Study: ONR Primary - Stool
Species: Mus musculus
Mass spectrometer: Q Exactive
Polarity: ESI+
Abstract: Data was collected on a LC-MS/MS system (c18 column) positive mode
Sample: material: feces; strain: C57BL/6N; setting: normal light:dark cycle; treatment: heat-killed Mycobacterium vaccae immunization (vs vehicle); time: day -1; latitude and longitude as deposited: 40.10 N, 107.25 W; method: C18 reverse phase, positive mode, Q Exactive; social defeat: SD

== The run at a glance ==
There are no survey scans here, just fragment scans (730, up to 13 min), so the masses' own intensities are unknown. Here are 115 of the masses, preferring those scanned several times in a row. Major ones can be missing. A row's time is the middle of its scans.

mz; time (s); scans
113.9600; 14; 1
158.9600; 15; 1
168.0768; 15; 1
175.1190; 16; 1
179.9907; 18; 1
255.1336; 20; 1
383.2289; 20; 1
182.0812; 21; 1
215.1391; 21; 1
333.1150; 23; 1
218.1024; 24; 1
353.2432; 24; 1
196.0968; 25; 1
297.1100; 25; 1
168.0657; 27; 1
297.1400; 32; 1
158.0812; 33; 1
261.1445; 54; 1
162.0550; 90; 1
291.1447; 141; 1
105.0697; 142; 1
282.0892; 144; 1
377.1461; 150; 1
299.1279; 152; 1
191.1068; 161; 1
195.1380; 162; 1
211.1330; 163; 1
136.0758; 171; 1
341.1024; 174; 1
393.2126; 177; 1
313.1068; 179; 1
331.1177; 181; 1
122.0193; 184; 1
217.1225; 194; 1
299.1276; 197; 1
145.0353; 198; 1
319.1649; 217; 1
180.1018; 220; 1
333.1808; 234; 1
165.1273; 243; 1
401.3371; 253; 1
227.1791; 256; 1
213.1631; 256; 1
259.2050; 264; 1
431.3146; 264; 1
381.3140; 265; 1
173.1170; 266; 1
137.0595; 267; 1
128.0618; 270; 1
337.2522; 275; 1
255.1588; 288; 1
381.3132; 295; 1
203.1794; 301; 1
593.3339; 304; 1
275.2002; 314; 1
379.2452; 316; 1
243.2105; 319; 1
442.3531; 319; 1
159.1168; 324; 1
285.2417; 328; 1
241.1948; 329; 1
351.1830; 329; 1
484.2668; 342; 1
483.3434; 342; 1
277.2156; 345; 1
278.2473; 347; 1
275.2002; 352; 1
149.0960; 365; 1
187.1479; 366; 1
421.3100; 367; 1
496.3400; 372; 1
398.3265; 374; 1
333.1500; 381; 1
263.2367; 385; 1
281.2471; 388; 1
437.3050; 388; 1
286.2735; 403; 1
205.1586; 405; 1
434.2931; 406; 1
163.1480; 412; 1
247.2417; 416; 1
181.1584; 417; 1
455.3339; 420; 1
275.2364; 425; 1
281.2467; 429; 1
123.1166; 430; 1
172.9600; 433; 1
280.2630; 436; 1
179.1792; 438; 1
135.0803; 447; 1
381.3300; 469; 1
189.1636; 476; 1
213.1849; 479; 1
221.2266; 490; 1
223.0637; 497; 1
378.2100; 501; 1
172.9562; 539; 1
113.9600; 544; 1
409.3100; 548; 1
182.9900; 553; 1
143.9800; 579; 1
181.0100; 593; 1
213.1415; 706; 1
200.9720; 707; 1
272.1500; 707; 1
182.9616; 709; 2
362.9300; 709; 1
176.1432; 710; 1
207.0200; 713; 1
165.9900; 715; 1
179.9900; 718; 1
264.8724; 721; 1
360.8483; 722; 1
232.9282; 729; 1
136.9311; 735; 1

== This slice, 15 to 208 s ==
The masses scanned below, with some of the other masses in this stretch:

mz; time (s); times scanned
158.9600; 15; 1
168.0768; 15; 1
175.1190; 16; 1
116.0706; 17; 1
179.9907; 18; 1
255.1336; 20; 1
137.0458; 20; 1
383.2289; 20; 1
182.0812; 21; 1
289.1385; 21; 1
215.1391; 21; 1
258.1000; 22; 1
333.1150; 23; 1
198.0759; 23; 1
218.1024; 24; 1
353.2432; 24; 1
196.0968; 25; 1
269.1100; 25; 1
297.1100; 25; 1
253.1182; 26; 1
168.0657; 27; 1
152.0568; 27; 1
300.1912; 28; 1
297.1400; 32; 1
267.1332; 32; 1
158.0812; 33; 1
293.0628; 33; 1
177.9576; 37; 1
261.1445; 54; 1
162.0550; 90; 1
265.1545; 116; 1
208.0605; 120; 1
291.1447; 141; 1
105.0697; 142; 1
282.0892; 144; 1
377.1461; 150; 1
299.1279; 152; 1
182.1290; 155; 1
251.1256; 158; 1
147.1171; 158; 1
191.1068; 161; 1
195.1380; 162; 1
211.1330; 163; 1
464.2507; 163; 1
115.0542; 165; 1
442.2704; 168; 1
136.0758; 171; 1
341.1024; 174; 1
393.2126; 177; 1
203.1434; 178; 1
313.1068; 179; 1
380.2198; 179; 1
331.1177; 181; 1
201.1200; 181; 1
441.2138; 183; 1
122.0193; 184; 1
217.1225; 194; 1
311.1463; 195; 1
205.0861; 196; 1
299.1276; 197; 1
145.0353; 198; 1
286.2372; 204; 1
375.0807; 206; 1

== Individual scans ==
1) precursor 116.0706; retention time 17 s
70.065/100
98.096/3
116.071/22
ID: Likely Proline, O=C(O)C1CCCN1 or a close isomer (C5H9NO2, [M+H]+). Likely class: Carboxylic acids and derivatives.
Possible structures for C5H9NO2 [M+H]+ (probability): Proline, O=C(O)C1CCCN1, p=0.46; other, p=0.54
Peak formulas, by exact mass: m/z 116.071 C5H10NO2+ precursor; m/z 70.065 C4H8N+ loss of CH2O2

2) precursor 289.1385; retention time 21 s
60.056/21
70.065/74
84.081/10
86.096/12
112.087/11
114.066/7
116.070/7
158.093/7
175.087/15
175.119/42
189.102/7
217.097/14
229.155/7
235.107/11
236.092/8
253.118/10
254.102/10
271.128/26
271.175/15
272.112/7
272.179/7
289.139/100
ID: Ion C12H21N2O6+, likely [M+H]+ of C12H20N2O6; structure open. Likely class: Diazines.
Possible structures for C12H20N2O6 [M+H]+ (probability): 4-[6-(2,3,4-trihydroxybutyl)pyrazin-2-yl]butane-1,2,3-triol, OCC(O)C(O)Cc1cncc(CC(O)C(O)CO)n1, p=0.10; 4-[5-(2,3,4-trihydroxybutyl)pyrazin-2-yl]butane-1,2,3-triol, OCC(O)C(O)Cc1cnc(CC(O)C(O)CO)cn1 (in silico), p=0.05; 1-[5-(3,4-dihydroxybutyl)pyrazin-2-yl]butane-1,2,3,4-tetrol, OCC(O)CCc1cnc(C(O)C(O)C(O)CO)cn1, p=0.05; OCC(O)CC(O)c1cnc(CC(O)C(O)CO)cn1, p=0.04; other, p=0.76
Peak formulas, by exact mass: m/z 289.139 C12H21N2O6+ precursor; m/z 272.112 C12H18NO6+ loss of NH3; m/z 271.128 C12H19N2O5+ loss of H2O; m/z 254.102 C12H16NO5+ loss of H2O + NH3; m/z 253.118 C12H17N2O4+ loss of 2 H2O; m/z 236.092 C12H14NO4+ loss of 2 H2O + NH3; m/z 235.107 C12H15N2O3+ loss of 3 H2O; m/z 217.097 C12H13N2O2+; m/z 189.102 C11H13N2O+; m/z 175.087 C10H11N2O+; m/z 116.070 C5H10NO2+ loss of C7H11NO4; m/z 86.096 C5H12N+; m/z 84.081 C5H10N+; m/z 70.065 C4H8N+

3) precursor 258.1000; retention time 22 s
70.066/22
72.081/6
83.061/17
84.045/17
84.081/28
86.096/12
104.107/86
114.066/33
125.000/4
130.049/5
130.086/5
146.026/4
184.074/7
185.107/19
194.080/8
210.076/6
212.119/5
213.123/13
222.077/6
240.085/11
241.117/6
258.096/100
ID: By mass alone: 114.066 C4H8N3O+, 104.107 C5H14NO+, 86.096 C5H12N+, 84.081 C5H10N+, 84.045 C4H6NO+, 83.061 C4H7N2+, 72.081 C4H10N+, 70.066 C4H8N+. Often a marker: 104.107 (choline), 84.081 (lysine or pipecolate immonium), 84.045 (glutamate or glutamine fragment); isomers are possible. Ranked ion formulas (unconfirmed): C11H17ClN3O2+ 0.10. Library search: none.

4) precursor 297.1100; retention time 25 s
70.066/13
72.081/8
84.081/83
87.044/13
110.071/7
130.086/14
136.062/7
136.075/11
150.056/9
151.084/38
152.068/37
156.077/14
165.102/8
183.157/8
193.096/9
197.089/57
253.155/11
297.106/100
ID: By mass alone: 165.102 C9H13N2O+, 136.062 C5H6N5+, 130.086 C6H12NO2+, 110.071 C5H8N3+, 87.044 C4H7O2+, 84.081 C5H10N+, 72.081 C4H10N+, 70.066 C4H8N+. Often a marker: 84.081 (lysine or pipecolate immonium), 70.066 (proline immonium); isomers are possible. No formula scored well. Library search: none.

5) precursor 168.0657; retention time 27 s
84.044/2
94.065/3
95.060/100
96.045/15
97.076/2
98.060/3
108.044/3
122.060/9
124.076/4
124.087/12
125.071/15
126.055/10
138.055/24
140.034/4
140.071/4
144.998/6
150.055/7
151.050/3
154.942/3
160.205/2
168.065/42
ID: Best ion formula, uncertain: C8H10NO3+.

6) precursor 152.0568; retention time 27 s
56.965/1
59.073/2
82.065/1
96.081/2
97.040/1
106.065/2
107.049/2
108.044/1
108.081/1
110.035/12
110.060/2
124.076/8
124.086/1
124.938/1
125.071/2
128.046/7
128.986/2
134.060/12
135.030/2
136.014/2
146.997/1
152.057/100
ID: Composition C5H6N5O+; not identified further.

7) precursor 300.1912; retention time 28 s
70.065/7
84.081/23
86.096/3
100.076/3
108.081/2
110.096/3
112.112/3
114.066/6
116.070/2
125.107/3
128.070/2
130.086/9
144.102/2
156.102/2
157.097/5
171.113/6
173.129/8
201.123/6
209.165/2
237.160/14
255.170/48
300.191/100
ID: Best ion formula, uncertain: C14H26N3O4+. A better scan would help confirm this.
Peak formulas, by exact mass: m/z 300.191 C14H26N3O4+ precursor; m/z 255.170 C13H23N2O3+ loss of CH3NO; m/z 237.160 C13H21N2O2+ loss of CH5NO2; m/z 201.123 C9H17N2O3+ loss of C5H9NO; m/z 173.129 C8H17N2O2+ loss of C6H9NO2; m/z 171.113 C8H15N2O2+ loss of C6H11NO2; m/z 157.097 C7H13N2O2+ loss of C7H13NO2; m/z 156.102 C8H14NO2+ loss of C6H12N2O2; m/z 144.102 C7H14NO2+ loss of C7H12N2O2; m/z 130.086 C6H12NO2+ loss of C8H14N2O2; m/z 128.070 C6H10NO2+ loss of C8H16N2O2; m/z 125.107 C7H13N2+ loss of C7H13NO4; m/z 116.070 C5H10NO2+ loss of C9H16N2O2; m/z 114.066 C4H8N3O+ loss of C10H18O3; m/z 112.112 C7H14N+ loss of C7H12N2O4; m/z 110.096 C7H12N+ loss of C7H14N2O4; m/z 100.076 C5H10NO+; m/z 86.096 C5H12N+; m/z 84.081 C5H10N+; m/z 70.065 C4H8N+

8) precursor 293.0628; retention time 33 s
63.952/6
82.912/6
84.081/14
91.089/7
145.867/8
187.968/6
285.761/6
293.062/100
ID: Reads as inorganic or metal-containing ion.

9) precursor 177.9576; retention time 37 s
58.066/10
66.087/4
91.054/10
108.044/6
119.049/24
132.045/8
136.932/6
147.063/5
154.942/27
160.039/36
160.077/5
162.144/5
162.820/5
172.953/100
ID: No formula scored well. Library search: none.

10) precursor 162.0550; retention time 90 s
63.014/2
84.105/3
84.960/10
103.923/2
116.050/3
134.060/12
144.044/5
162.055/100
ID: Ion C9H8NO2+, likely [M+H]+ of C9H7NO2; structure open.
Peak formulas, by exact mass: m/z 162.055 C9H8NO2+ precursor; m/z 144.044 C9H6NO+ loss of H2O; m/z 134.060 C8H8NO+ loss of CO; m/z 116.050 C8H6N+ loss of CH2O2

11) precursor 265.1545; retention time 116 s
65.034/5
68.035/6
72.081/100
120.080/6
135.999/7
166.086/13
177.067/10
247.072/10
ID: Tentatively Valylphenylalanine, CC(C)C(N)C(=O)NC(Cc1ccccc1)C(=O)O or a related isomer (C14H20N2O3, [M+H]+). Likely class: Carboxylic acids and derivatives.
Peak formulas, by exact mass: m/z 166.086 C9H12NO2+ loss of C5H9NO; m/z 120.080 C8H10N+ loss of C6H11NO3; m/z 72.081 C4H10N+ loss of C10H11NO3

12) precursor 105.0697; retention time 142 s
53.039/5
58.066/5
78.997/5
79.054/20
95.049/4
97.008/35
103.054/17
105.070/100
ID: Composition C8H9+; not identified further.

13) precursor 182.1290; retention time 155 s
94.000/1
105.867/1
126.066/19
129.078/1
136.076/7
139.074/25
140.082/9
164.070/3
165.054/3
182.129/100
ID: Ion C9H16N3O+, likely [M+H]+ of C9H15N3O; structure open.
Peak formulas, by exact mass: m/z 182.129 C9H16N3O+ precursor; m/z 140.082 C6H10N3O+ loss of C3H6; m/z 139.074 C6H9N3O+•; m/z 136.076 C8H10NO+ loss of CH6N2; m/z 126.066 C5H8N3O+ loss of C4H8

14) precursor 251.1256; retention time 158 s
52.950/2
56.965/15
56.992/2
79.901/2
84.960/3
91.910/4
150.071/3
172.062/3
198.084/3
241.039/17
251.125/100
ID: Best ion formula, uncertain: C12H20NaO4+. A better scan would help confirm this.

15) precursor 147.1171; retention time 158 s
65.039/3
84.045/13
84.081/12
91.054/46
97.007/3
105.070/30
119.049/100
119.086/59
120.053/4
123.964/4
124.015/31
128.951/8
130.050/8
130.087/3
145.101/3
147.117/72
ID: Neutral losses: C2H4 to 119.086, C3H6 to 105.070, C4H8 to 91.054. By mass alone: 119.086 C9H11+, 105.070 C8H9+, 91.054 C7H7+. Often a marker: 91.054 (benzyl or tropylium); isomers are possible. No formula scored well. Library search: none.

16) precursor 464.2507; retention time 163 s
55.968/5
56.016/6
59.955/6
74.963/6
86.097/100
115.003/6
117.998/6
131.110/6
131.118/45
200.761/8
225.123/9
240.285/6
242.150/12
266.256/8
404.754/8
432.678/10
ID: Ion C22H34N5O6+, likely [M+H]+ of C22H33N5O6; structure open. Likely class: Polypeptides. A better scan would help confirm this.
Possible structures for C22H33N5O6 [M+H]+ (probability): CC(C)CC(N)C(=O)NC(CCC(N)=O)C(=O)NCC(=O)NC(Cc1ccccc1)C(=O)O (in silico), p=0.12; CCC(C)C(N)C(=O)NC(CCC(N)=O)C(=O)NCC(=O)NC(Cc1ccccc1)C(=O)O (in silico), p=0.03; other, p=0.85
Peak formulas, by exact mass: m/z 242.150 C11H20N3O3+; m/z 131.118 C6H15N2O+; m/z 115.003 C4H3O4+; m/z 86.097 C5H12N+

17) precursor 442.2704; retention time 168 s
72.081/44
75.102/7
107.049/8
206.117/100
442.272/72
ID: Best ion formula, uncertain: C25H36N3O4+.
Possible structures for C25H35N3O4 [M+H]+ (probability): CCCCC(NC(=O)c1[nH]c2c(c1C)C(O)CC(C)(C)C2)C(=O)NCc1ccccc1O, p=0.11; other, p=0.89
Peak formulas, by exact mass: m/z 442.272 C25H36N3O4+ precursor; m/z 206.117 C12H16NO2+; m/z 107.049 C7H7O+; m/z 72.081 C4H10N+

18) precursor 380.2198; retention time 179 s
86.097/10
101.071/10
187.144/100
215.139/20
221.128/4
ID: By mass alone: 101.071 C4H9N2O+, 86.097 C5H12N+. No formula scored well. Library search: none.

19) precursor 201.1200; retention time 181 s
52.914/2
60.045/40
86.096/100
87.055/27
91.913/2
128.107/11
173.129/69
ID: By mass alone: 128.107 C7H14NO+, 86.096 C5H12N+, 60.045 C2H6NO+. Often a marker: 86.096 (leucine or isoleucine immonium); isomers are possible. No formula scored well. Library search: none.

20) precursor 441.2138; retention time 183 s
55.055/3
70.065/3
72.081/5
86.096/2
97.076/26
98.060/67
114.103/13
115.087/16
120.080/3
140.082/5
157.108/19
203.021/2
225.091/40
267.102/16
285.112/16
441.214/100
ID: Ion C23H29N4O5+, likely [M+H]+ of C23H28N4O5; structure open.
Possible structures for C23H28N4O5 [M+H]+ (probability): N=C(N)NCCCCNC(=O)C1c2cc(CCC(=O)O)ccc2OC1c1ccc(O)cc1 (in silico), p=0.13; N=C(N)NCCCCNC(=O)C1C(c2ccc(O)cc2)C(C(=O)O)C1c1ccc(O)cc1 (in silico), p=0.03; other, p=0.84
Peak formulas, by exact mass: m/z 441.214 C23H29N4O5+ precursor; m/z 285.112 C17H17O4+ loss of C6H12N4O; m/z 267.102 C17H15O3+ loss of C6H14N4O2; m/z 225.091 C15H13O2+; m/z 157.108 C6H13N4O+; m/z 140.082 C6H10N3O+; m/z 120.080 C8H10N+; m/z 115.087 C5H11N2O+; m/z 114.103 C5H12N3+; m/z 98.060 C5H8NO+; m/z 97.076 C5H9N2+; m/z 72.081 C4H10N+; m/z 70.065 C4H8N+

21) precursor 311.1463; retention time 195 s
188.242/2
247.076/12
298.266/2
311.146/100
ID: Composition C14H24NaO6+; not identified further. A better scan would help confirm this.

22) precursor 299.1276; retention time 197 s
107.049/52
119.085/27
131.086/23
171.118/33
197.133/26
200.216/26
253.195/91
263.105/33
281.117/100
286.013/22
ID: Ion C18H19O4+, likely [M+H]+ of C18H18O4; structure open.
Possible structures for C18H18O4 [M+H]+ (probability): Enterolactone, O=C1OCC(Cc2cccc(O)c2)C1Cc1cccc(O)c1, p=0.18; other, p=0.82
Peak formulas, by exact mass: m/z 281.117 C18H17O3+ loss of H2O; m/z 197.133 C15H17+ loss of C3H2O4; m/z 131.086 C10H11+ loss of C8H8O4; m/z 119.085 C9H11+ loss of C9H8O4; m/z 107.049 C7H7O+ loss of C11H12O3

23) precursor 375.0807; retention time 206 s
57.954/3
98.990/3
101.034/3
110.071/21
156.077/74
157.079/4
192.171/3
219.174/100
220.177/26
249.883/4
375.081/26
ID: By mass alone: 156.077 C6H10N3O2+, 110.071 C5H8N3+. Often a marker: 110.071 (histidine immonium); isomers are possible. No formula scored well. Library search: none.

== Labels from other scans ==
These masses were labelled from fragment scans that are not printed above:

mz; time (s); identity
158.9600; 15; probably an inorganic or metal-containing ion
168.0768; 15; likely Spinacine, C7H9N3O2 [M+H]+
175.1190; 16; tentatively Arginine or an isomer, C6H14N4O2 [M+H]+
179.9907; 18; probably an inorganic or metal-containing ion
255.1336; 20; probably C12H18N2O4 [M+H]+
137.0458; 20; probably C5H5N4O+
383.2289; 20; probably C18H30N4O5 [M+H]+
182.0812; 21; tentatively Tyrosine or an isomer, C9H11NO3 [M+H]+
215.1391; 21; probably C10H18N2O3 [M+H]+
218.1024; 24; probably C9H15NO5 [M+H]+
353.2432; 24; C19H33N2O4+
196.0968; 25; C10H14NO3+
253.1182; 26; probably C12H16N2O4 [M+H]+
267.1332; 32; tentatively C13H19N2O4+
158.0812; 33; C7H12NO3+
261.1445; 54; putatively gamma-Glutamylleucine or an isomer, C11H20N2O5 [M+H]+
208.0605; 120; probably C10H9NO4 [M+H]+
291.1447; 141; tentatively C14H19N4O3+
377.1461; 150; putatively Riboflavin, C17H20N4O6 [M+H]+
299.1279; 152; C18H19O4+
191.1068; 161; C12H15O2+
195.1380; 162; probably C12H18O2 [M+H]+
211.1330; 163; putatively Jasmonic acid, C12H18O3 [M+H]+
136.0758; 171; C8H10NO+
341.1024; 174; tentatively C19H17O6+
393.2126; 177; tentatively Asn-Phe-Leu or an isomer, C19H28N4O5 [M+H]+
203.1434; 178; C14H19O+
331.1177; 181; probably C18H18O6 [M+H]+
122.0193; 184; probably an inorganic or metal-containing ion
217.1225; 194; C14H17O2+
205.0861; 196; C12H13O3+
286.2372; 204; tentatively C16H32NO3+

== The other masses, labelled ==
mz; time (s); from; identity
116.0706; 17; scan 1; likely Proline or an isomer, C5H9NO2 [M+H]+
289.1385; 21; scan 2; probably C12H20N2O6 [M+H]+
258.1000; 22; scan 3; unlabelled
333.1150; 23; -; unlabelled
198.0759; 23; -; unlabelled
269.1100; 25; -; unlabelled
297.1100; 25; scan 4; unlabelled
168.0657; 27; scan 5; tentatively C8H10NO3+
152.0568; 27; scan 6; probably C5H6N5O+
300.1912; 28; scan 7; tentatively C14H26N3O4+
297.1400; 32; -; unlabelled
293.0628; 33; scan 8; probably an inorganic or metal-containing ion
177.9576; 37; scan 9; unlabelled
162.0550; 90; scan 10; probably C9H7NO2 [M+H]+
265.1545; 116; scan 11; tentatively Valylphenylalanine or an isomer, C14H20N2O3 [M+H]+
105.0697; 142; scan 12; probably C8H9+
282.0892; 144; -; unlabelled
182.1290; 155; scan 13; probably C9H15N3O [M+H]+
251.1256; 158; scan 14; tentatively C12H20NaO4+
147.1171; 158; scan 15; unlabelled
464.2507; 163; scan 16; probably C22H33N5O6 [M+H]+
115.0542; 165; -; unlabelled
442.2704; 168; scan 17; tentatively C25H36N3O4+
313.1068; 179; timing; probably [M+H-H2O]+ of the molecule that gives 331.1177 (C18H18O6)
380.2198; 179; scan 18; unlabelled
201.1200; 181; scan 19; unlabelled
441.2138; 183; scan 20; probably C23H28N4O5 [M+H]+
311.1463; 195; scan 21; probably C14H24NaO6+
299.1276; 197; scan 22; probably C18H18O4 [M+H]+
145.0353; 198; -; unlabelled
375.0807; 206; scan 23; unlabelled

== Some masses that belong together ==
- At 181 s, 2 masses probably come from one molecule, C18H18O6: 331.1177 [M+H]+ and 313.1068 [M+H-H2O]+.